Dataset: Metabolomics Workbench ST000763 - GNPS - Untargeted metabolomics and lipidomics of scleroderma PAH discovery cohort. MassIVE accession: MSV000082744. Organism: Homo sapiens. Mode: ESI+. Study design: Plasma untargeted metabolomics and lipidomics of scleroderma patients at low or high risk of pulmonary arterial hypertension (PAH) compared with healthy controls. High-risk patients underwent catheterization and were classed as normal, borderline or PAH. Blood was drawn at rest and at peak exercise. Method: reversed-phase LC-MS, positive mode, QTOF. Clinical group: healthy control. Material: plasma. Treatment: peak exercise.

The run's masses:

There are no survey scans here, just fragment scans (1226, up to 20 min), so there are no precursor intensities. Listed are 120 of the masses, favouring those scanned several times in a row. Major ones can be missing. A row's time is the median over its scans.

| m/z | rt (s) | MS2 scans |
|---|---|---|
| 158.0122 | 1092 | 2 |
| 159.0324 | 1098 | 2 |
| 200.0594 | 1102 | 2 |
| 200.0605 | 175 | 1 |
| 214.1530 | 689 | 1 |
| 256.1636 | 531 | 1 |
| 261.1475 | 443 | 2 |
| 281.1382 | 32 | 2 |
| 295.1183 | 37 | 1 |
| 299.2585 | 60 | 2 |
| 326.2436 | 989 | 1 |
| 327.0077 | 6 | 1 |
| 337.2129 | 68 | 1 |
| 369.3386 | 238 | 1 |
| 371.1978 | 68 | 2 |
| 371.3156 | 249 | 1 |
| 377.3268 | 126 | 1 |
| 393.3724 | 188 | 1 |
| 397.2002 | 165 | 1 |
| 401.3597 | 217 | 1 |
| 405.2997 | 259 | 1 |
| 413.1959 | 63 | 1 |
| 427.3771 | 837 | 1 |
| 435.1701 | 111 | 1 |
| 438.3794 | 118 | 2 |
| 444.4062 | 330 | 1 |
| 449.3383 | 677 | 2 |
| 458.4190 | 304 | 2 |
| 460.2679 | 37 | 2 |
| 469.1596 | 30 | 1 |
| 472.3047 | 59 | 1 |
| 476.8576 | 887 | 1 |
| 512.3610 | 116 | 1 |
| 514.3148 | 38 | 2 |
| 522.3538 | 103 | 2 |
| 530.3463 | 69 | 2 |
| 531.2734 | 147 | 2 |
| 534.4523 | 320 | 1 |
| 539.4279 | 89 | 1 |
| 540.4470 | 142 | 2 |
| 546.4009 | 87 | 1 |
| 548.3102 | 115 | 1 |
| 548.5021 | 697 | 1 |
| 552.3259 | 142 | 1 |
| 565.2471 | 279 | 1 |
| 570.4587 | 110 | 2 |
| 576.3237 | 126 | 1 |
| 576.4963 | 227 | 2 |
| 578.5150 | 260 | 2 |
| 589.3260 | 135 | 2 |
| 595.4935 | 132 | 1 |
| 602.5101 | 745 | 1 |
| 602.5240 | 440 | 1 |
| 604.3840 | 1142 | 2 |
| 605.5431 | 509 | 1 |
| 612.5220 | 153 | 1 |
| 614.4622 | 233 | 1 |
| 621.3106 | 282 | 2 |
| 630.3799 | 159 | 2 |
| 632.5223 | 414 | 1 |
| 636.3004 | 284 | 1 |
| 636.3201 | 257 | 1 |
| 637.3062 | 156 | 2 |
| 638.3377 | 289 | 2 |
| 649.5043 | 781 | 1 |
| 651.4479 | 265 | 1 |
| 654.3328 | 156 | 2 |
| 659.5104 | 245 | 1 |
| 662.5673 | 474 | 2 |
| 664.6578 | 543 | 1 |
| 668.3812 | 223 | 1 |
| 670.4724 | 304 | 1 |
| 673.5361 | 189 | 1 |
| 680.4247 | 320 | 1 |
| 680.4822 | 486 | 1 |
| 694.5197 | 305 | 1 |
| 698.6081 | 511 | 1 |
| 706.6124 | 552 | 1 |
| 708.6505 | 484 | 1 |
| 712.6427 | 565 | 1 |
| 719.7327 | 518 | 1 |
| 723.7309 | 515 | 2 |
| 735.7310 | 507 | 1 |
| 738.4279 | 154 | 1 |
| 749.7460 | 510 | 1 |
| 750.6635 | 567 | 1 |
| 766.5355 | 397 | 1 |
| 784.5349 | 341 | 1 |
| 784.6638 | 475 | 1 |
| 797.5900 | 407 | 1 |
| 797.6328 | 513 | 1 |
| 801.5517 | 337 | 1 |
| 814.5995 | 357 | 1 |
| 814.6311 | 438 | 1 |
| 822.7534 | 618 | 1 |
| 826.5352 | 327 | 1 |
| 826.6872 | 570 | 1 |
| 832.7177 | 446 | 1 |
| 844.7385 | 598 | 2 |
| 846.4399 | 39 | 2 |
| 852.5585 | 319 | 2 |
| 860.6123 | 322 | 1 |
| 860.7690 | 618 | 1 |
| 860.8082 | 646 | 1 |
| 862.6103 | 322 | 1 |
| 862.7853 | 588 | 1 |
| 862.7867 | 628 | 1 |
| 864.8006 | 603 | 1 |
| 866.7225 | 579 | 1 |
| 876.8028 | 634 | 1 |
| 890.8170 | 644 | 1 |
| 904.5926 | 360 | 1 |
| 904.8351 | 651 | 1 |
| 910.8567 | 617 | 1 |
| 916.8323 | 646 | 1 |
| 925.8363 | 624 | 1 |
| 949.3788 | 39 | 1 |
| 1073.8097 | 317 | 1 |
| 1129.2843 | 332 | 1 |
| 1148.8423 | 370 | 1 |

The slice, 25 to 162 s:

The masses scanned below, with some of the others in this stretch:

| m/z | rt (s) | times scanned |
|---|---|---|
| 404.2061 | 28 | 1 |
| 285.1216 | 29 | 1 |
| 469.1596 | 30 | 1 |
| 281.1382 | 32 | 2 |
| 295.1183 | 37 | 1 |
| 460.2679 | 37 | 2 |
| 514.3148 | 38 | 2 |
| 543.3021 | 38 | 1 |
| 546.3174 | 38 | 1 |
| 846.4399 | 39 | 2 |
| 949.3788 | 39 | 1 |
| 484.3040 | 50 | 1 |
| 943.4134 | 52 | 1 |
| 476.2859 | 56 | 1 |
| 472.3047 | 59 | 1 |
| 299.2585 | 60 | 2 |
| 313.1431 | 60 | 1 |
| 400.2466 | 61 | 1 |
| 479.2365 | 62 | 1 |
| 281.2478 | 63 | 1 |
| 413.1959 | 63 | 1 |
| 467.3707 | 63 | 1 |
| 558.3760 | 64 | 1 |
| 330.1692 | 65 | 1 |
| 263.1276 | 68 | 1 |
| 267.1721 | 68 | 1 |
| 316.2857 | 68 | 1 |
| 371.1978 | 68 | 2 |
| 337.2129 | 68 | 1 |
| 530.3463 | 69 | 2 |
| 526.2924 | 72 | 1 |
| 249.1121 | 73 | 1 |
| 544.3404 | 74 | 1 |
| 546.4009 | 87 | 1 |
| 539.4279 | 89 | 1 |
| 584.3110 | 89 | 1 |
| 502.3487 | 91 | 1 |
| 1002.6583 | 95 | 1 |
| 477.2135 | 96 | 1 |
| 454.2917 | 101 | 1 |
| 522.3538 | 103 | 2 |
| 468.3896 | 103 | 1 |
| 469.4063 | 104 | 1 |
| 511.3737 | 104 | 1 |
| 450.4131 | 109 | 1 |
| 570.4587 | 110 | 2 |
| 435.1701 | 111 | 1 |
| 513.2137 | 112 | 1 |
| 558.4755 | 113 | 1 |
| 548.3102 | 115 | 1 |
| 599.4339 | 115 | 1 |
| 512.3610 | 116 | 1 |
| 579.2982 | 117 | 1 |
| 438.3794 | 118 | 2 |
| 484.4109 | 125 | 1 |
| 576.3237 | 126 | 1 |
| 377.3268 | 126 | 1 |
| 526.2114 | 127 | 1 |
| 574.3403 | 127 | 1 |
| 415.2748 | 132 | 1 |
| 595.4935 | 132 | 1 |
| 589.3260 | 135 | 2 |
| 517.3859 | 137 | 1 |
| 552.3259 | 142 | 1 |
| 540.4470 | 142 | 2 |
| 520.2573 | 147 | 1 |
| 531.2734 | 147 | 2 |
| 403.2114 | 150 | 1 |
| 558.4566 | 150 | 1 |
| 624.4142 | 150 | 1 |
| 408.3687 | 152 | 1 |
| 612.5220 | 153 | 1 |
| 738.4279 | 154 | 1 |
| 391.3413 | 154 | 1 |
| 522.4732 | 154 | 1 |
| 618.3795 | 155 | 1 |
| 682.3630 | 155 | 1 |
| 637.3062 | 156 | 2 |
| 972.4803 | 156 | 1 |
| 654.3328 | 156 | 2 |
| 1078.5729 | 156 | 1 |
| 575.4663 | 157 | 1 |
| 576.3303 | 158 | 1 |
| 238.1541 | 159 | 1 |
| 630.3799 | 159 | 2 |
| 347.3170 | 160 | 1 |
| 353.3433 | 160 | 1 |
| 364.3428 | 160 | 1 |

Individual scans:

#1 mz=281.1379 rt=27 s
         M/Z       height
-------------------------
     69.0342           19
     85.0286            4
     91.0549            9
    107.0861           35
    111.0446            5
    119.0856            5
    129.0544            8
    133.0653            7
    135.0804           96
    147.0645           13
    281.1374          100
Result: Ion formula C15H21O5+; adduct and structure open. Confidence 1.00.
Candidates for C15H22O6 [M+H-H2O]+, with the chance of each:
  Cc1ccc(C2OC(CO)C(O)C(C(O)CO)O2)cc1C (27%)
  Cc1ccc(C2OCC(O)C(C(O)C(O)CO)O2)cc1C (9%)
  Cc1ccc(C2OCC(O)C(C(O)C(O)CO)O2)c(C)c1 (7%)
  none of these (57%)
Peak formulas, by exact mass:
  m/z 281.1374 C15H21O5+ (precursor)
  m/z 147.0645 C6H11O4+ (C9H10O lost)
  m/z 135.0804 C9H11O+ (C6H10O4 lost)
  m/z 133.0653 C9H9O+ (C6H12O4 lost)
  m/z 129.0544 C6H9O3+ (C9H12O2 lost)
  m/z 119.0856 C9H11+ (C6H10O5 lost)
  m/z 111.0446 C6H7O2+ (C9H14O3 lost)
  m/z 107.0861 C8H11+ (C7H10O5 lost)
  m/z 91.0549 C7H7+ (C8H14O5 lost)
  m/z 85.0286 C4H5O2+ (C11H16O3 lost)
  m/z 69.0342 C4H5O+

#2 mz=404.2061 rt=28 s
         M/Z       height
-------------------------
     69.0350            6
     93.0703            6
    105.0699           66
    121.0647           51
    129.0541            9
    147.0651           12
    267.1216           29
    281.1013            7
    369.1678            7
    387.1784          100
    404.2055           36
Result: Likely formula C22H26O6 ([M+NH4]+, ion C22H30NO6+). Confidence 0.99.
Candidates for C22H26O6 [M+NH4]+, with the chance of each:
  Cc1ccc(C2OC3COC(c4ccc(C)cc4)OC3C(C(O)CO)O2)cc1 (47%)
  Cc1cccc(C2OC3COC(c4cccc(C)c4)OC3C(C(O)CO)O2)c1 (6%)
  Cc1ccccc1C1OC2COC(c3ccccc3C)OC2C(C(O)CO)O1 (5%)
  Cc1ccc(C2OCC(C3OC(c4ccc(C)cc4)OC3C(O)CO)O2)cc1 (4%)
  none of these (38%)
Peak formulas, by exact mass:
  m/z 404.2055 C22H30NO6+ (precursor)
  m/z 387.1784 C22H27O6+ (NH3 lost)
  m/z 369.1678 C22H25O5+ (H2O + NH3 lost)
  m/z 281.1013 C14H17O6+ (C8H13N lost)
  m/z 267.1216 C14H19O5+ (C8H11NO lost)
  m/z 147.0651 C6H11O4+
  m/z 129.0541 C6H9O3+
  m/z 121.0647 C8H9O+
  m/z 105.0699 C8H9+
  m/z 93.0703 C7H9+

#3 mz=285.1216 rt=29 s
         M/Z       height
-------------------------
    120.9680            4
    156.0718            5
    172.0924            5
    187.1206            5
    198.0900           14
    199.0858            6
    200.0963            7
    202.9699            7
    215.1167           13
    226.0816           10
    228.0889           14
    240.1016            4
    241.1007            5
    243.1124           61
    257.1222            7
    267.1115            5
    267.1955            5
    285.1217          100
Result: Precursor loses C2H2O to 243.1124. Ranked ion formulas (unconfirmed): C16H17N2O3+ 0.62. The first would be C16H16N2O3 as [M+H]+. Assuming C16H17N2O3+: fragment formulas: 267.1115 C16H15N2O2+, 243.1124 C14H15N2O2+, 240.1016 C15H14NO2+, 215.1167 C13H15N2O+, 199.0858 C12H11N2O+.

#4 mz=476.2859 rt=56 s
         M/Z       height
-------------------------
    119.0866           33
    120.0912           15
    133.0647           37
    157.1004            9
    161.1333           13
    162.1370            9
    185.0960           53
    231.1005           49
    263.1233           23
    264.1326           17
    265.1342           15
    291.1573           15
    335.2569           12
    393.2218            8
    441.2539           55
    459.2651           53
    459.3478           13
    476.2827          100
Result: By mass alone: 161.1333 C12H17+, 119.0866 C9H11+.

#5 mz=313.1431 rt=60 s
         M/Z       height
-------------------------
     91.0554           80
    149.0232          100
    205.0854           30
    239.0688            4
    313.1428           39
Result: Likely Benzyl butyl phthalate, CCCCOC(=O)c1ccccc1C(=O)OCc1ccccc1 or a close isomer (C19H20O4, [M+H]+). Confidence 0.81. Likely class: Benzene and substituted derivatives.
Candidates for C19H20O4 [M+H]+, with the chance of each:
  Benzyl butyl phthalate, CCCCOC(=O)c1ccccc1C(=O)OCc1ccccc1 (45%)
  none of these (55%)
Peak formulas, by exact mass:
  m/z 313.1428 C19H21O4+ (precursor)
  m/z 239.0688 C15H11O3+ (C4H10O lost)
  m/z 205.0854 C12H13O3+ (C7H8O lost)
  m/z 149.0232 C8H5O3+ (C11H16O lost)

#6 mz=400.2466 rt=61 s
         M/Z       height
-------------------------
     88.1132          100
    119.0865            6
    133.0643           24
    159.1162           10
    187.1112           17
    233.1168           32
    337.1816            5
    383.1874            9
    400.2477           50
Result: Best ion formula, uncertain: C22H35NNaO4+. This ion alone may not settle the call. Confidence 0.73.
Peak formulas, by exact mass:
  m/z 400.2477 C22H35NNaO4+ (precursor)
  m/z 233.1168 C14H17O3+ (C8H18NNaO lost)
  m/z 187.1112 C13H15O+
  m/z 159.1162 C12H15+
  m/z 133.0643 C9H9O+
  m/z 119.0865 C9H11+
  m/z 88.1132 C5H14N+

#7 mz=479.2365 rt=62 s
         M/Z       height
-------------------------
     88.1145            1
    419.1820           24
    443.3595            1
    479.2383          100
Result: Best ion formula, uncertain: C27H36NaO6+. A better scan would help confirm this. Confidence 0.76.
Peak formulas, by exact mass:
  m/z 479.2383 C27H36NaO6+ (precursor)
  m/z 419.1820 C24H28NaO5+ (C3H8O lost)

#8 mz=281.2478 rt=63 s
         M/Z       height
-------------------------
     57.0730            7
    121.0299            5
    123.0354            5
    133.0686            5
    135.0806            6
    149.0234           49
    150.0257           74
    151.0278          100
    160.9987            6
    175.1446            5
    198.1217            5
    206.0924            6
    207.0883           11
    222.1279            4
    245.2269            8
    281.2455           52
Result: Ion formula C18H33O2+; adduct and structure open. A better scan would help confirm this. Some main peaks are unassigned, so the spectrum may be mixed.

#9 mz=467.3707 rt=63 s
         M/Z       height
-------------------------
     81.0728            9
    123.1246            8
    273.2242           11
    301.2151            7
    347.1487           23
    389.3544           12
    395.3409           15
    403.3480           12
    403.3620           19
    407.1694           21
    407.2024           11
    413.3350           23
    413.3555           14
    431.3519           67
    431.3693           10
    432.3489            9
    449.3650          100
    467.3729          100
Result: Best ion formula, uncertain: C28H51O5+. A better scan would help confirm this. Confidence 0.90.
Peak formulas, by exact mass:
  m/z 467.3729 C28H51O5+ (precursor)
  m/z 449.3650 C28H49O4+ (H2O lost)
  m/z 431.3519 C28H47O3+ (2 H2O lost)

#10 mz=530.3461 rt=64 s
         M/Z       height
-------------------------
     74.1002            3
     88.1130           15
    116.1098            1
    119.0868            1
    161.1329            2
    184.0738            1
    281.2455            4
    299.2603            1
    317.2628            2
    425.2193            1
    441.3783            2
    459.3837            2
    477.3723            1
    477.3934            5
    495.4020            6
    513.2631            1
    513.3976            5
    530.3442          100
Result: By mass alone: 161.1329 C12H17+, 88.1130 C5H14N+.

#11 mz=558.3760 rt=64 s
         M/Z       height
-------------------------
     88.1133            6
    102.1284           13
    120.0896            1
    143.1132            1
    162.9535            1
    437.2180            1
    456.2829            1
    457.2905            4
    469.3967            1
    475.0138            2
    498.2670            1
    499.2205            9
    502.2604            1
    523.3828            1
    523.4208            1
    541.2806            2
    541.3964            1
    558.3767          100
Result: By mass alone: 102.1284 C6H16N+.

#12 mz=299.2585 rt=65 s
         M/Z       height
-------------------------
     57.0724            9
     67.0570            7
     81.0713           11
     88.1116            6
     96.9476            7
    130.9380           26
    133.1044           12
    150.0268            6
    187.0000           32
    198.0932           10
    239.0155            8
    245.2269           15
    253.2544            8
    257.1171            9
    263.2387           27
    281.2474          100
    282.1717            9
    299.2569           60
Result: Best ion formula, uncertain: C18H35O3+. A better scan would help confirm this. Confidence 0.88.
Candidates, with the chance of each:
  FA 18:1+1O, CCCCCCCCC1OC1CCCCCCCC(=O)O as [M+H]+ (18%)
  10-Oxooctadecanoic acid, CCCCCCCCC(=O)CCCCCCCCC(=O)O as [M+H]+ (5%)
  9,10-Dihydroxystearic acid, CCCCCCCCC(O)C(O)CCCCCCCC(=O)O as [M+H-H2O]+ (3%)
  none of these (74%)
Peak formulas, by exact mass:
  m/z 299.2569 C18H35O3+ (precursor)
  m/z 281.2474 C18H33O2+ (H2O lost)
  m/z 263.2387 C18H31O+ (2 H2O lost)
  m/z 253.2544 C17H33O+ (CH2O2 lost)
  m/z 245.2269 C18H29+ (3 H2O lost)

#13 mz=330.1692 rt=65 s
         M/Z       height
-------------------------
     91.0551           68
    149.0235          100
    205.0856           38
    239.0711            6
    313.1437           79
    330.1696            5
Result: Benzyl butyl phthalate, CCCCOC(=O)c1ccccc1C(=O)OCc1ccccc1 or a close isomer (C19H20O4, [M+NH4]+). Confidence 0.99. Likely class: Benzene and substituted derivatives.
Peak formulas, by exact mass:
  m/z 330.1696 C19H24NO4+ (precursor)
  m/z 313.1437 C19H21O4+ (NH3 lost)
  m/z 205.0856 C12H13O3+ (C7H11NO lost)
  m/z 149.0235 C8H5O3+ (C11H19NO lost)
  m/z 91.0551 C7H7+

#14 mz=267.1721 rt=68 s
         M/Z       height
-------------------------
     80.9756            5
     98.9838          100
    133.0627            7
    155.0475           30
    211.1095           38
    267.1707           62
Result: C12H27O4P, seen as [M+H]+; assigned to Tributyl phosphate, CCCCOP(=O)(OCCCC)OCCCC. Confidence 0.91. Likely class: Organic phosphoric acids and derivatives.
Candidates for C12H27O4P [M+H]+, with the chance of each:
  Tributyl phosphate, CCCCOP(=O)(OCCCC)OCCCC (91%)
  none of these (9%)
Peak formulas, by exact mass:
  m/z 267.1707 C12H28O4P+ (precursor)
  m/z 211.1095 C8H20O4P+ (C4H8 lost)
  m/z 155.0475 C4H12O4P+ (C8H16 lost)
  m/z 98.9838 H4O4P+ (C12H24 lost)

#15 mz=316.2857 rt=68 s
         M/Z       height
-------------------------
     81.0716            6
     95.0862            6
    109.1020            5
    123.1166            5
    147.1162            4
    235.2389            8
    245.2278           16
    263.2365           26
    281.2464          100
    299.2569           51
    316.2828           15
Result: Likely formula C18H34O3 ([M+NH4]+, ion C18H38NO3+). Confidence 0.91. Likely class: Fatty Acyls.
Candidates for C18H34O3 [M+NH4]+, with the chance of each:
  10-Oxooctadecanoic acid, CCCCCCCCC(=O)CCCCCCCCC(=O)O (15%)
  12-Oxooctadecanoic acid, CCCCCCC(=O)CCCCCCCCCCC(=O)O (15%)
  5-Ketostearic acid, CCCCCCCCCCCCCC(=O)CCCC(=O)O (12%)
  8-oxo-octadecanoic acid, CCCCCCCCCCC(=O)CCCCCCC(=O)O (8%)
  9-Oxooctadecanoic acid, CCCCCCCCCC(=O)CCCCCCCC(=O)O (7%)
  none of these (43%)
Peak formulas, by exact mass:
  m/z 316.2828 C18H38NO3+ (precursor)
  m/z 299.2569 C18H35O3+ (NH3 lost)
  m/z 281.2464 C18H33O2+ (H2O + NH3 lost)
  m/z 263.2365 C18H31O+ (2 H2O + NH3 lost)
  m/z 245.2278 C18H29+
  m/z 147.1162 C11H15+
  m/z 123.1166 C9H15+
  m/z 109.1020 C8H13+
  m/z 95.0862 C7H11+

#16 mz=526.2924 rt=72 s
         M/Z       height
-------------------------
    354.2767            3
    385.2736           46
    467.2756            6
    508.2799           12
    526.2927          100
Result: LPE 22:6, C27H44NO7P, [M+H]+; lysophosphatidylethanolamine by its class-specific fragments.
Peak formulas, by exact mass:
  m/z 526.2927 C27H45NO7P+ (precursor)
  m/z 508.2799 C27H43NO6P+ (H2O lost)
  m/z 385.2736 C25H37O3+ (C2H8NO4P lost)

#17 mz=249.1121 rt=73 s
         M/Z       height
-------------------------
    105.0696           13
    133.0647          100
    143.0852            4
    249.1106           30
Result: Ion formula C14H17O4+; adduct and structure open. Confidence 1.00.
Peak formulas, by exact mass:
  m/z 249.1106 C14H17O4+ (precursor)
  m/z 143.0852 C11H11+ (C3H6O4 lost)
  m/z 133.0647 C9H9O+ (C5H8O3 lost)
  m/z 105.0696 C8H9+ (C6H8O4 lost)

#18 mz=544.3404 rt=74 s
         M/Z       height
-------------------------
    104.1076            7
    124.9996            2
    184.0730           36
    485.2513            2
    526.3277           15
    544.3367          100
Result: lysophosphatidylcholine; LPC 20:4; C28H50NO7P; [M+H]+.
Peak formulas, by exact mass:
  m/z 544.3367 C28H51NO7P+ (precursor)
  m/z 526.3277 C28H49NO6P+ (H2O lost)
  m/z 184.0730 C5H15NO4P+
  m/z 124.9996 C2H6O4P+
  m/z 104.1076 C5H14NO+

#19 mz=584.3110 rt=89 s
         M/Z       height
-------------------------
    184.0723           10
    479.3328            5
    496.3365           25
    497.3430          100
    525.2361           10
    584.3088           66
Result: Best ion formula, uncertain: C28H52KNO7P+. This ion alone may not settle the call.

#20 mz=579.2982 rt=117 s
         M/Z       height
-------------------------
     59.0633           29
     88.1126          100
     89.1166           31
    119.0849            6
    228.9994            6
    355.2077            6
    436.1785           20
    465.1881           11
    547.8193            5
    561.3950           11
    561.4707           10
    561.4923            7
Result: By mass alone: 119.0849 C9H11+, 88.1126 C5H14N+.

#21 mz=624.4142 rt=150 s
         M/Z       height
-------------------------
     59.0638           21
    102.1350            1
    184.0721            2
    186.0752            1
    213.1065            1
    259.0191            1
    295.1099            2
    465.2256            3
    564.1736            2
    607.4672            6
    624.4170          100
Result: Best ion formula, uncertain: C31H61NO9P+. What was isolated is the M+2 isotope of that ion.

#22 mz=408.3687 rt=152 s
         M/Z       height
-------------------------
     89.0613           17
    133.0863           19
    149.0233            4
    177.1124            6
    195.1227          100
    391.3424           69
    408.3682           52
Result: Tentatively 2-[2-[2-(2-tetradecoxyethoxy)ethoxy]ethoxy]ethanol, CCCCCCCCCCCCCCOCCOCCOCCOCCO or a related isomer (C22H46O5, [M+NH4]+). Confidence 0.51. Likely class: Organooxygen compounds.
Peak formulas, by exact mass:
  m/z 408.3682 C22H50NO5+ (precursor)
  m/z 391.3424 C22H47O5+ (NH3 lost)
  m/z 195.1227 C8H19O5+

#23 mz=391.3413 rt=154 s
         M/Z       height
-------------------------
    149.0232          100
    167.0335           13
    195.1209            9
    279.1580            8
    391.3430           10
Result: Appears at about the same time as scan 22, and together they fit one molecule, C22H46O5, as [M+NH4]+ there and [M+H]+ here. So this ion is probably C22H47O5+.

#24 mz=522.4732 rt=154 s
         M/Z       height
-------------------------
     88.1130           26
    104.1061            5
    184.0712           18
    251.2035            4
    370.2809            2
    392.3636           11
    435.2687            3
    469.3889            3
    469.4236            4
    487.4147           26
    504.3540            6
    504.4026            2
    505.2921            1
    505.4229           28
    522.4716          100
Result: By mass alone: 104.1061 C5H14NO+, 88.1130 C5H14N+. Commonly read as 104.1061 (choline), though other structures fit.

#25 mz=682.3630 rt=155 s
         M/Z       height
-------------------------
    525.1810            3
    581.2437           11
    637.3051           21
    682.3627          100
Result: Precursor loses C2H7N to 637.3051. Ranked ion formulas (unconfirmed): C31H56NO15+ 0.39.

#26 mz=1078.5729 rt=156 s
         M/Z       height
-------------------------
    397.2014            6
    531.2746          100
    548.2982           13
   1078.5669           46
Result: Best ion formula, uncertain: C66H80NO12+. This ion alone may not settle the call. Some main peaks are unassigned, so the spectrum may be mixed.

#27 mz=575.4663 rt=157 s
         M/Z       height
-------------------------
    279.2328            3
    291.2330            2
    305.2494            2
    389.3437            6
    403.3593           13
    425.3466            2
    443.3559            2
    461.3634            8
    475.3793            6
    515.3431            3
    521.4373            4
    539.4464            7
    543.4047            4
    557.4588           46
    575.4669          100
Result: Best ion formula, uncertain: C36H63O5+. A better scan would help confirm this. Confidence 0.76.
Peak formulas, by exact mass:
  m/z 575.4669 C36H63O5+ (precursor)
  m/z 557.4588 C36H61O4+ (H2O lost)
  m/z 539.4464 C36H59O3+ (2 H2O lost)
  m/z 521.4373 C36H57O2+ (3 H2O lost)
  m/z 475.3793 C30H51O4+ (C6H12O lost)
  m/z 461.3634 C29H49O4+ (C7H14O lost)
  m/z 403.3593 C27H47O2+ (C9H16O3 lost)
  m/z 389.3437 C26H45O2+ (C10H18O3 lost)
  m/z 305.2494 C20H33O2+
  m/z 291.2330 C19H31O2+
  m/z 279.2328 C18H31O2+

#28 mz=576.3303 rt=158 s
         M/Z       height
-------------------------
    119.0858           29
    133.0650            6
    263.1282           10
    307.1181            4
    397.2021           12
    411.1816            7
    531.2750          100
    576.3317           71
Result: Precursor loses C2H7N to 531.2750. By mass alone: 119.0858 C9H11+. Ranked ion formulas (unconfirmed): C35H46NO6+ 0.10.

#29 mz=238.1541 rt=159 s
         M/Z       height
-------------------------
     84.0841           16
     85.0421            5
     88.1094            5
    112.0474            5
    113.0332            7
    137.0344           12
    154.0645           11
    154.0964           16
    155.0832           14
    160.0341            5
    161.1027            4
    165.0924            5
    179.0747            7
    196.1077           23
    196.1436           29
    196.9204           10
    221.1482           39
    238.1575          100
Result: Precursor loses C2H2O to 196.1436, C3H6 to 196.1077.

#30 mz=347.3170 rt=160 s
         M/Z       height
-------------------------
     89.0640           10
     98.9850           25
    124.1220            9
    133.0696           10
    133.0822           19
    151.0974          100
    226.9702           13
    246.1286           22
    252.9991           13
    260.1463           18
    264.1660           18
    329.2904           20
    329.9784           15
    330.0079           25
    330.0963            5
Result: Ion formula C20H43O4+; adduct and structure open. A better scan would help confirm this.

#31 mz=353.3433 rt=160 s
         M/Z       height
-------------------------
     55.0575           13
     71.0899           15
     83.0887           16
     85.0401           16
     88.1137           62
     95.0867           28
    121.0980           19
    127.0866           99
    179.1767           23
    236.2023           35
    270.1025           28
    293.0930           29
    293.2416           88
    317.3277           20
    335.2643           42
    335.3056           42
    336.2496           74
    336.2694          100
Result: Best ion formula, uncertain: C23H45O2+. A better scan would help confirm this.

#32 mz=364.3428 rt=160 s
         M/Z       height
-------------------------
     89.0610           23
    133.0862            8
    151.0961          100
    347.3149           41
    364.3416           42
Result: Likely 2-[2-(2-tetradecoxyethoxy)ethoxy]ethanol, CCCCCCCCCCCCCCOCCOCCOCCO or a close isomer (C20H42O4, [M+NH4]+). Confidence 0.72.
Peak formulas, by exact mass:
  m/z 364.3416 C20H46NO4+ (precursor)
  m/z 347.3149 C20H43O4+ (NH3 lost)
  m/z 151.0961 C6H15O4+

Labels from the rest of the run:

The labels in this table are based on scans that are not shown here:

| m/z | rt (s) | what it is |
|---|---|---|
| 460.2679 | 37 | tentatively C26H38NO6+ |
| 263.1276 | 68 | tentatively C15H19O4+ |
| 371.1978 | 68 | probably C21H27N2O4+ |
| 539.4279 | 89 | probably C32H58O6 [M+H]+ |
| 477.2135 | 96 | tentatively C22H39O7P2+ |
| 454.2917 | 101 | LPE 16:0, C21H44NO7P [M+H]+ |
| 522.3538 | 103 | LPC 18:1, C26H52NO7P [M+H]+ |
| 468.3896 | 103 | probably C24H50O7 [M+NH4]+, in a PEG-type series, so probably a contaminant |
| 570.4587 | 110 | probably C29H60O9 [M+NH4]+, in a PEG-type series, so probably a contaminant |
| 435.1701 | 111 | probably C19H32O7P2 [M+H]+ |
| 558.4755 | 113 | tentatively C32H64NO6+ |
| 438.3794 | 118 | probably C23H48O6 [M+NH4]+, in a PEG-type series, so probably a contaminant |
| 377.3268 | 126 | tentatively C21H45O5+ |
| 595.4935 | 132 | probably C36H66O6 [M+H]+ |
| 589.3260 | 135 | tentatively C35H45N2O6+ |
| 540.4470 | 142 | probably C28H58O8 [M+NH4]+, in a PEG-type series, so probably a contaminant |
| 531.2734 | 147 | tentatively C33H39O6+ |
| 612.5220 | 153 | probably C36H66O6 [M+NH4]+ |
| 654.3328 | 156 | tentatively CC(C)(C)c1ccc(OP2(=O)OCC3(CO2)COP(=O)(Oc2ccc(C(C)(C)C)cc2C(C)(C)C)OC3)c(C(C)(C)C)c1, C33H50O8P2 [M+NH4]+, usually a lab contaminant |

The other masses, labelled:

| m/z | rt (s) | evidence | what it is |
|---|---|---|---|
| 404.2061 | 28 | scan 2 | probably C22H26O6 [M+NH4]+ |
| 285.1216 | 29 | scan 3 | unassigned |
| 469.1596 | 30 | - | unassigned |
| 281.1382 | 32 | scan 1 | C15H21O5+ |
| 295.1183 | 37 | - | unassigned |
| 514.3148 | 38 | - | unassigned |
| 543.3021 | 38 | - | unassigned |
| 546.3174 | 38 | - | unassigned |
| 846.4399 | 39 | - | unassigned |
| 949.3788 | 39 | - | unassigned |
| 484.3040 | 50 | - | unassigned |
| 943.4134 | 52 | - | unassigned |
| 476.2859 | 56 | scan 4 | unassigned |
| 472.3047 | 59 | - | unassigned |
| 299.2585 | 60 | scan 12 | tentatively C18H35O3+ |
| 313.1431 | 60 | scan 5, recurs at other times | likely Benzyl butyl phthalate or an isomer, C19H20O4 [M+H]+, usually a lab contaminant (perhaps background, or a peak's tail) |
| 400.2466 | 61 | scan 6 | tentatively C22H35NNaO4+ |
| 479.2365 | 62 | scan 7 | tentatively C27H36NaO6+ |
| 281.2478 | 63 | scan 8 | probably C18H33O2+ (the spectrum may be mixed) |
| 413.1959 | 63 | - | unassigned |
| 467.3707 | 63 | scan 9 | tentatively C28H51O5+ |
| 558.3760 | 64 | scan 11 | unassigned |
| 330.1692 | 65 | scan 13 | Benzyl butyl phthalate or an isomer, C19H20O4 [M+NH4]+, usually a lab contaminant |
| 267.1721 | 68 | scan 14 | Tributyl phosphate, C12H27O4P [M+H]+, usually a lab contaminant |
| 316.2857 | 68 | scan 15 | probably C18H34O3 [M+NH4]+ |
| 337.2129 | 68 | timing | probably [M+K]+ of the molecule that gives 316.2857 (C18H34O3) |
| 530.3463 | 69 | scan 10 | unassigned |
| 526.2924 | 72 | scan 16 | LPE 22:6, C27H44NO7P [M+H]+ |
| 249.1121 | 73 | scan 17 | C14H17O4+ |
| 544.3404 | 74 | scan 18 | LPC 20:4, C28H50NO7P [M+H]+ |
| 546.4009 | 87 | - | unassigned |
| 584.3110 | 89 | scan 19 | tentatively C28H52KNO7P+ |
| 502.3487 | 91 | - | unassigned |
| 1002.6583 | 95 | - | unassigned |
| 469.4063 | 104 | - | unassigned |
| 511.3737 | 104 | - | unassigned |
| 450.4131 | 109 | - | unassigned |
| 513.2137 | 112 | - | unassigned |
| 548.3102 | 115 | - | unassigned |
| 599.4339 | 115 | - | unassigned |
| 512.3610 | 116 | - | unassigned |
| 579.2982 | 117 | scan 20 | unassigned |
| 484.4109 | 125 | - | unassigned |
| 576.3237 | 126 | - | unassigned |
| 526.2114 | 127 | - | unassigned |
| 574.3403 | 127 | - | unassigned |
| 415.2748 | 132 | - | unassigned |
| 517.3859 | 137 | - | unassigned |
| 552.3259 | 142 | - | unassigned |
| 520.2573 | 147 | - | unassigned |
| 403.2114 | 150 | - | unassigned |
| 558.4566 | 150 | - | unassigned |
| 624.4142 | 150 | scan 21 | perhaps an isotope peak of C31H61NO9P+ |
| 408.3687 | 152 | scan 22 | tentatively 2-[2-[2-(2-tetradecoxyethoxy)ethoxy]ethoxy]ethanol or an isomer, C22H46O5 [M+NH4]+, usually a lab contaminant |
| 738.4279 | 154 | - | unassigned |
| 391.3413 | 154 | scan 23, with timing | probably [M+H]+ of the molecule that gives 408.3687 (C22H46O5), usually a lab contaminant |
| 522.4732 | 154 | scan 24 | unassigned |
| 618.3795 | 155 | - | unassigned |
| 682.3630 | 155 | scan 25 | unassigned |
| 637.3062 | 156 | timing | probably [M+H]+ of the molecule that gives 654.3328 (C33H50O8P2), usually a lab contaminant |
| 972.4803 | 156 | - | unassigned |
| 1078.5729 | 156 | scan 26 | tentatively C66H80NO12+ (the spectrum may be mixed) |
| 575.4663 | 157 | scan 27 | tentatively C36H63O5+ |
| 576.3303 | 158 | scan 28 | unassigned |
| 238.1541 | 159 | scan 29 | unassigned |
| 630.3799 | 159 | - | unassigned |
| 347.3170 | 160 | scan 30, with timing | probably [M+H]+ of the molecule that gives 364.3428 (likely 2-[2-(2-tetradecoxyethoxy)ethoxy]ethanol or an isomer), usually a lab contaminant |
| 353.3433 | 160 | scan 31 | tentatively C23H45O2+ |
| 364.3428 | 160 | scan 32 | likely 2-[2-(2-tetradecoxyethoxy)ethoxy]ethanol or an isomer, C20H42O4 [M+NH4]+, usually a lab contaminant |

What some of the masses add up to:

- At 68 s, 2 masses probably come from one molecule, C18H34O3: 316.2857 [M+NH4]+ and 337.2129 [M+K]+.
- At 152 s, 2 masses probably come from one molecule, tentatively 2-[2-[2-(2-tetradecoxyethoxy)ethoxy]ethoxy]ethanol or an isomer (C22H46O5), usually a lab contaminant: 408.3687 [M+NH4]+ and 391.3413 [M+H]+.
- At 156 s, 2 masses probably come from one molecule, tentatively CC(C)(C)c1ccc(OP2(=O)OCC3(CO2)COP(=O)(Oc2ccc(C(C)(C)C)cc2C(C)(C)C)OC3)c(C(C)(C)C)c1 (C33H50O8P2), usually a lab contaminant: 654.3328 [M+NH4]+ and 637.3062 [M+H]+.
- At 160 s, 2 masses probably come from one molecule, likely 2-[2-(2-tetradecoxyethoxy)ethoxy]ethanol or an isomer (C20H42O4), usually a lab contaminant: 364.3428 [M+NH4]+ and 347.3170 [M+H]+.